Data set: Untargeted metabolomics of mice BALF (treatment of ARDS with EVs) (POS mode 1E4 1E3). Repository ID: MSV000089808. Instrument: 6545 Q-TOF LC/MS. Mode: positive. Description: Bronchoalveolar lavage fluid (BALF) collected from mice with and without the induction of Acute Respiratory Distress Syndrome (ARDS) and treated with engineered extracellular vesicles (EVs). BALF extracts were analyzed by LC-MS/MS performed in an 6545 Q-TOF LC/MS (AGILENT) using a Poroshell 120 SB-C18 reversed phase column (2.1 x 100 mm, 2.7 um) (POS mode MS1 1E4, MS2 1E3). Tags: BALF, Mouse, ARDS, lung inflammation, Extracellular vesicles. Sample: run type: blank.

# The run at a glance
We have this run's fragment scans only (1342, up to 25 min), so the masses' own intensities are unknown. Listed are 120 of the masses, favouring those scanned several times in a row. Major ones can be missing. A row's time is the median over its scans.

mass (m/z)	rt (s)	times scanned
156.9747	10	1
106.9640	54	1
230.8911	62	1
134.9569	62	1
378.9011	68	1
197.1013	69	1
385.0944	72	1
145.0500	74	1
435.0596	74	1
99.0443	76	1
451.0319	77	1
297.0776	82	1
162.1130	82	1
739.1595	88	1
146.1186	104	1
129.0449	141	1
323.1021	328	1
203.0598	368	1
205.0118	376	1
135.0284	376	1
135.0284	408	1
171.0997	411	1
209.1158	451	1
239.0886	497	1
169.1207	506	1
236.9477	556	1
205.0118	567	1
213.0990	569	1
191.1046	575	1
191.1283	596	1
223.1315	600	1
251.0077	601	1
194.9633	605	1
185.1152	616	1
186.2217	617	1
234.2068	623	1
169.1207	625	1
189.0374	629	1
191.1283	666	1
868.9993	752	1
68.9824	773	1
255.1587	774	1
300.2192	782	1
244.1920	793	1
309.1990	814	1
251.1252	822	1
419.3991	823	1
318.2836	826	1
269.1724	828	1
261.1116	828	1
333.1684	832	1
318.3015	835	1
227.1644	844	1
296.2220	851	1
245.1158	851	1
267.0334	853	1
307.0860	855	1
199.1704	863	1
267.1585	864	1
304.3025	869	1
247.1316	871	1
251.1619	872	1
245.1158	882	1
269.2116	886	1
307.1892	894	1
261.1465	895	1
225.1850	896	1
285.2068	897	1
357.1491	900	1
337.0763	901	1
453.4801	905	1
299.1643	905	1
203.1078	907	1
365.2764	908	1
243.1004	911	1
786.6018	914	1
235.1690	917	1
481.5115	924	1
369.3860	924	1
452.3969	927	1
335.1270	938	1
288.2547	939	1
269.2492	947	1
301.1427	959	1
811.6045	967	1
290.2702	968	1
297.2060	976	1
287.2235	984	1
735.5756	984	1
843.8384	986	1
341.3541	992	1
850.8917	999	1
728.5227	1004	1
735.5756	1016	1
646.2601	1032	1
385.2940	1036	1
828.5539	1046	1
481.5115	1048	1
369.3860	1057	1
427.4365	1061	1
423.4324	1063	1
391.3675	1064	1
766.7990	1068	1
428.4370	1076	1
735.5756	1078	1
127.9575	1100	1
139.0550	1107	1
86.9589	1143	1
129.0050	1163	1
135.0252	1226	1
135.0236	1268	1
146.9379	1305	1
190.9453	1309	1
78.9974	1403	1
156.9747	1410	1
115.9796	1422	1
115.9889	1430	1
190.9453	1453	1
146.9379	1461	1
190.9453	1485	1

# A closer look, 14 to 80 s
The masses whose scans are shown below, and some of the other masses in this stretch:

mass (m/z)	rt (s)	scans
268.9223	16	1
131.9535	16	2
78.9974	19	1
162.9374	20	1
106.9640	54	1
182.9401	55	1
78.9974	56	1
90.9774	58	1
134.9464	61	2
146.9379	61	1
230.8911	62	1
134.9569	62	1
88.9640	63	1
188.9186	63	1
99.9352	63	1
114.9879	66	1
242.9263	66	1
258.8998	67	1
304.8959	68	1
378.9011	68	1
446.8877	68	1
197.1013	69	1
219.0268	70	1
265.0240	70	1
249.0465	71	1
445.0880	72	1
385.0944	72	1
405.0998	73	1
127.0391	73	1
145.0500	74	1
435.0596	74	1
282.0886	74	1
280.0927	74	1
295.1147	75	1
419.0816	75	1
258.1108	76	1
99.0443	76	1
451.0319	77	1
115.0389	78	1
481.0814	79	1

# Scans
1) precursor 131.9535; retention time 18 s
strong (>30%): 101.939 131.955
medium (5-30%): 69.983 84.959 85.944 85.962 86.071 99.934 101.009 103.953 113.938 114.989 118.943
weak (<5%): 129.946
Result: Reads as inorganic or metal-containing ion. Estimated probability 0.80.

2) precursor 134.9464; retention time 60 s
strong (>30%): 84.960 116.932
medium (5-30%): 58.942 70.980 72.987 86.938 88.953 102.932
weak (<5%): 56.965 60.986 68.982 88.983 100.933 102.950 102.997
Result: Reads as inorganic or metal-containing ion. Estimated probability 0.80.

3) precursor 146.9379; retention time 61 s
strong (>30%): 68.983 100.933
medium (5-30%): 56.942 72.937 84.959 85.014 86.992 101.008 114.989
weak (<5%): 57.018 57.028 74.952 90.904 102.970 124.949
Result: Reads as inorganic or metal-containing ion. Estimated probability 0.80.

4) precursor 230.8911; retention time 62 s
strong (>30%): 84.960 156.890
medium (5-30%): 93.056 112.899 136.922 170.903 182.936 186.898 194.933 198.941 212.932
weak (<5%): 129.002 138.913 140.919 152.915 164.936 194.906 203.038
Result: Reads as inorganic or metal-containing ion. Estimated probability 0.80.

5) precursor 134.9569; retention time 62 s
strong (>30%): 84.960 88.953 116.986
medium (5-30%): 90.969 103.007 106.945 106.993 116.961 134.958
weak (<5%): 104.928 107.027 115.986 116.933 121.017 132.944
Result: Reads as inorganic or metal-containing ion. Estimated probability 0.80.

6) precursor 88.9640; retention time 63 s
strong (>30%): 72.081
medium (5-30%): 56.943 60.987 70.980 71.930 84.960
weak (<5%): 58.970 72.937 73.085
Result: Reads as inorganic or metal-containing ion. A better scan would help confirm this. Estimated probability 0.76.

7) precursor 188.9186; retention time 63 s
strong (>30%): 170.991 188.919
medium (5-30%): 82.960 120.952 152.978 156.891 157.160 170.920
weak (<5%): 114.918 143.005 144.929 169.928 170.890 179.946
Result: Precursor loses CH4O to 156.891.

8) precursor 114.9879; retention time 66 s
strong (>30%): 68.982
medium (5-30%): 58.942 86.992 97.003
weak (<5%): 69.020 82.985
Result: Reads as inorganic or metal-containing ion. Estimated probability 0.80.

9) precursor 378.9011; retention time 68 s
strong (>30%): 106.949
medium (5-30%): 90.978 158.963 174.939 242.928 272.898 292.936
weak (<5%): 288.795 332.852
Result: Reads as inorganic or metal-containing ion. Estimated probability 0.80.

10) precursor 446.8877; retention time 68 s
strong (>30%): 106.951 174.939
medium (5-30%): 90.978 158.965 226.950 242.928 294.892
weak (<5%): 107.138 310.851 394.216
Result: Reads as inorganic or metal-containing ion. Estimated probability 0.80.

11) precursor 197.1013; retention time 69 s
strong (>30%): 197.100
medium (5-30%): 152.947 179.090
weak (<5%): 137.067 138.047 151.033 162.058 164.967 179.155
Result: [M+Na]+ of C6H14N4O2; best candidate, uncertain: Arginine, NC(N)=NCCCC(N)C(=O)O. Estimated probability 0.65. Class: Carboxylic acids and derivatives.
Possible structures for C6H14N4O2 [M+Na]+ (probability): 65% Arginine, NC(N)=NCCCC(N)C(=O)O | 35% none of these
Assigned peaks: 197.100: precursor | 179.090: C6H12N4NaO+ loss of H2O | 137.067: C5H10N2NaO+ loss of CH4N2O

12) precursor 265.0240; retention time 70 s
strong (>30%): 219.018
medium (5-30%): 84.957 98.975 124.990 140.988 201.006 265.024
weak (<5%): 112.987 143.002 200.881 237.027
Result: Reads as metal adduct ion. Estimated probability 0.61.

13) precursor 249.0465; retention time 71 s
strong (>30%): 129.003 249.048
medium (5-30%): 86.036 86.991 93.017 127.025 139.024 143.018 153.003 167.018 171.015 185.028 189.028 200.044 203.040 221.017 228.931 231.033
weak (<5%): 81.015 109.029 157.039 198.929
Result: Precursor loses CH2O2 to 203.040, CH2O2 + H2O to 185.028. Formula candidates: C6H9N4O7+, score 0.23.

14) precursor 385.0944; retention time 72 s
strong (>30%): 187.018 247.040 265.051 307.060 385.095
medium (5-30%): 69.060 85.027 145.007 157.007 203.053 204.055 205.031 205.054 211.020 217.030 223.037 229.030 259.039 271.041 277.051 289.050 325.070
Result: Formula candidates: C18H17ClF3N2O2+, score 0.62. If right, neutral C18H16ClF3N2O2, [M+H]+. Under C18H17ClF3N2O2+: assigned product ions: 325.070 C16H13ClF3N2+, 277.051 C14H11ClFN2O+, 271.041 C15H9ClFN2+, 265.051 C16H10ClN2+, 204.055 C12H11ClN+, 157.007 C7H6ClO2+.

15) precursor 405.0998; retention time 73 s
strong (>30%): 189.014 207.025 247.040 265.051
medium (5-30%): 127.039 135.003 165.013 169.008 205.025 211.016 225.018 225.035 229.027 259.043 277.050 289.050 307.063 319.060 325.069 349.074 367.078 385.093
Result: Precursor loses HF to 385.093, C6H10O4 to 259.043, C6H12O6 to 225.035.

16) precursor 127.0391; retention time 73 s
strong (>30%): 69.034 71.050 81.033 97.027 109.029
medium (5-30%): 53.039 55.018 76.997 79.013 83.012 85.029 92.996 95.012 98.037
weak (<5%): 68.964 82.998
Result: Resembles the [M+H-H2O]+ spectrum of Monomethyl glutaric acid (COC(=O)CCCC(=O)O, m/z 129.0546); the precursor differs by -H2. (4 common, 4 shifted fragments) That gives C6H7O3+. Treat the relationship as a lead only.
Assigned peaks: 109.029: C6H5O2+ loss of H2O | 97.027: C5H5O2+ loss of CH2O | 85.029: C4H5O2+ loss of C2H2O | 83.012: C4H3O2+ loss of C2H4O | 81.033: C5H5O+ loss of CH2O2 | 71.050: C4H7O+ loss of C2O2 | 69.034: C4H5O+ loss of C2H2O2 | 55.018: C3H3O+ loss of C3H4O2 | 53.039: C4H5+ loss of C2H2O3

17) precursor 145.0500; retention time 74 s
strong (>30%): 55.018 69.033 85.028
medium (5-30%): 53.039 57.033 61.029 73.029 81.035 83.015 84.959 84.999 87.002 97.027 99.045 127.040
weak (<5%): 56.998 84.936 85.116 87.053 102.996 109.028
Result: Ion formula C6H9O4+; adduct and structure open. Estimated probability 1.00.
Assigned peaks: 127.040: C6H7O3+ loss of H2O | 109.028: C6H5O2+ loss of 2 H2O | 99.045: C5H7O2+ loss of CH2O2 | 97.027: C5H5O2+ loss of CH4O2 | 85.028: C4H5O2+ loss of C2H4O2 | 81.035: C5H5O+ loss of CH2O2 + H2O | 73.029: C3H5O2+ loss of C3H4O2 | 69.033: C4H5O+ loss of C2H4O3 | 61.029: C2H5O2+ loss of C4H4O2 | 57.033: C3H5O+ loss of C3H4O3 | 55.018: C3H3O+ loss of C3H6O3 | 53.039: C4H5+ loss of C2H4O4

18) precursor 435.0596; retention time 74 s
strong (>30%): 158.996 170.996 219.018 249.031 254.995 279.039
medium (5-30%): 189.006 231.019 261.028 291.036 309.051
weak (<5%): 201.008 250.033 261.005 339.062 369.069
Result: Reads as metal adduct ion. Estimated probability 0.52.

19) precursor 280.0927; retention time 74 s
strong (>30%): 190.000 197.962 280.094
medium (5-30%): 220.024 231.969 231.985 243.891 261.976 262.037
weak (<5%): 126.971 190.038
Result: Ion formula C8H20NNaO6P+; adduct and structure open. A better scan would help confirm this.

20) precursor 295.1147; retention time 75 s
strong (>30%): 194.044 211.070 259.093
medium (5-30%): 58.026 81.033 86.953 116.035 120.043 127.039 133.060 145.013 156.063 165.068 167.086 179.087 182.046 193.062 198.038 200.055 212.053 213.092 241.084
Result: Likely formula C10H18N2O8 ([M+H]+, ion C10H19N2O8+). A better scan would help confirm this. Estimated probability 0.92.
Possible structures for C10H18N2O8 [M+H]+ (probability): 27% Fructose-asparagine, NC(=O)CC(NCC(=O)C(O)C(O)C(O)CO)C(=O)O | 4% NC(=O)CC(NCC1(O)OCC(O)C(O)C1O)C(=O)O | 3% NC(=O)CC(NC(C=O)C(O)C(O)C(O)CO)C(=O)O (in silico) | 66% none of these
Assigned peaks: 259.093: C10H15N2O6+ loss of 2 H2O | 211.070: C9H11N2O4+ | 200.055: C8H10NO5+ | 194.044: C9H8NO4+ | 193.062: C9H9N2O3+ | 182.046: C8H8NO4+ | 145.013: C5H5O5+ | 133.060: C4H9N2O3+ | 127.039: C6H7O3+ | 116.035: C4H6NO3+ | 81.033: C5H5O+

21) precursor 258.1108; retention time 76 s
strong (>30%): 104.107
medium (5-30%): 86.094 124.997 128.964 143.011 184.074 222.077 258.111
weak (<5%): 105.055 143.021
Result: Formula candidates: C8H21NO6P+, score 0.12. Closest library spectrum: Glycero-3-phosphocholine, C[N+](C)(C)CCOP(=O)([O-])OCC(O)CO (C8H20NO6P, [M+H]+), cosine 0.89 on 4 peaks; too weak to name it.

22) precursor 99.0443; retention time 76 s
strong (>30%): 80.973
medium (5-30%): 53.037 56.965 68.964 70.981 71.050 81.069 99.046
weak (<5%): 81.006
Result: Best ion formula, uncertain: C5H7O2+. A better scan would help confirm this.

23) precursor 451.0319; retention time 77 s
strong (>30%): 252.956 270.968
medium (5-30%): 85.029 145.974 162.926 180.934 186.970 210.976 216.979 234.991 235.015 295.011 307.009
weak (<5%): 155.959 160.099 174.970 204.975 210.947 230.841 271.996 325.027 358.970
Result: Reads as inorganic or metal-containing ion. Estimated probability 0.80.

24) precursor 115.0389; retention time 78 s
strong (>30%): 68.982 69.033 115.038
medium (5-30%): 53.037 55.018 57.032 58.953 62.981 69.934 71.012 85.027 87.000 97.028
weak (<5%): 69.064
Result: Likely formula C5H6O3 ([M+H]+, ion C5H7O3+). Estimated probability 0.76.
Assigned peaks: 115.038: precursor | 97.028: C5H5O2+ loss of H2O | 85.027: C4H5O2+ loss of CH2O | 71.012: C3H3O2+ loss of C2H4O | 69.033: C4H5O+ loss of CH2O2 | 57.032: C3H5O+ loss of C2H2O2 | 55.018: C3H3O+ loss of C2H4O2

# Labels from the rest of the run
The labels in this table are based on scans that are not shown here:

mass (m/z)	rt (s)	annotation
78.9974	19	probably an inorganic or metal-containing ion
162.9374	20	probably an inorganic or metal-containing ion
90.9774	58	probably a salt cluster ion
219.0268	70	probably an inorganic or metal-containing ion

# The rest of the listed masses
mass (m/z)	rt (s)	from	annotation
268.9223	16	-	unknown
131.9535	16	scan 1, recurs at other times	probably an inorganic or metal-containing ion (perhaps background, or a peak's tail)
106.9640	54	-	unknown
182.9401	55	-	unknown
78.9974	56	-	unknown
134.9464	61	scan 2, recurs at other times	probably an inorganic or metal-containing ion (perhaps background, or a peak's tail)
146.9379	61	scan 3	probably an inorganic or metal-containing ion
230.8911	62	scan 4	probably an inorganic or metal-containing ion
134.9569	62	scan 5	probably an inorganic or metal-containing ion
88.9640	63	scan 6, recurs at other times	probably an inorganic or metal-containing ion (perhaps background, or a peak's tail)
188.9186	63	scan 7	unknown
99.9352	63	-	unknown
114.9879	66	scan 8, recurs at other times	probably an inorganic or metal-containing ion (perhaps background, or a peak's tail)
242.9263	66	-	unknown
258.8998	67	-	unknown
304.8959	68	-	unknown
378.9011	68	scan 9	probably an inorganic or metal-containing ion
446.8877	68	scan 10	probably an inorganic or metal-containing ion
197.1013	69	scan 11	tentatively Arginine, C6H14N4O2 [M+Na]+
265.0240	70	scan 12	probably a metal adduct ion
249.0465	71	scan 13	unknown
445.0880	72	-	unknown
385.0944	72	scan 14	unknown
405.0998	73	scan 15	unknown
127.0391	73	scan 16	C6H7O3+
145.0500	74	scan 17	C6H9O4+
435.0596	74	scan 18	probably a metal adduct ion
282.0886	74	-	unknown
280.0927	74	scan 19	probably C8H20NNaO6P+
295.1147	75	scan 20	probably C10H18N2O8 [M+H]+
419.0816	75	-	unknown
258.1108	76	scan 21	unknown
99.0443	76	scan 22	tentatively C5H7O2+
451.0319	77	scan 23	probably an inorganic or metal-containing ion
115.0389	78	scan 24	probably C5H6O3 [M+H]+
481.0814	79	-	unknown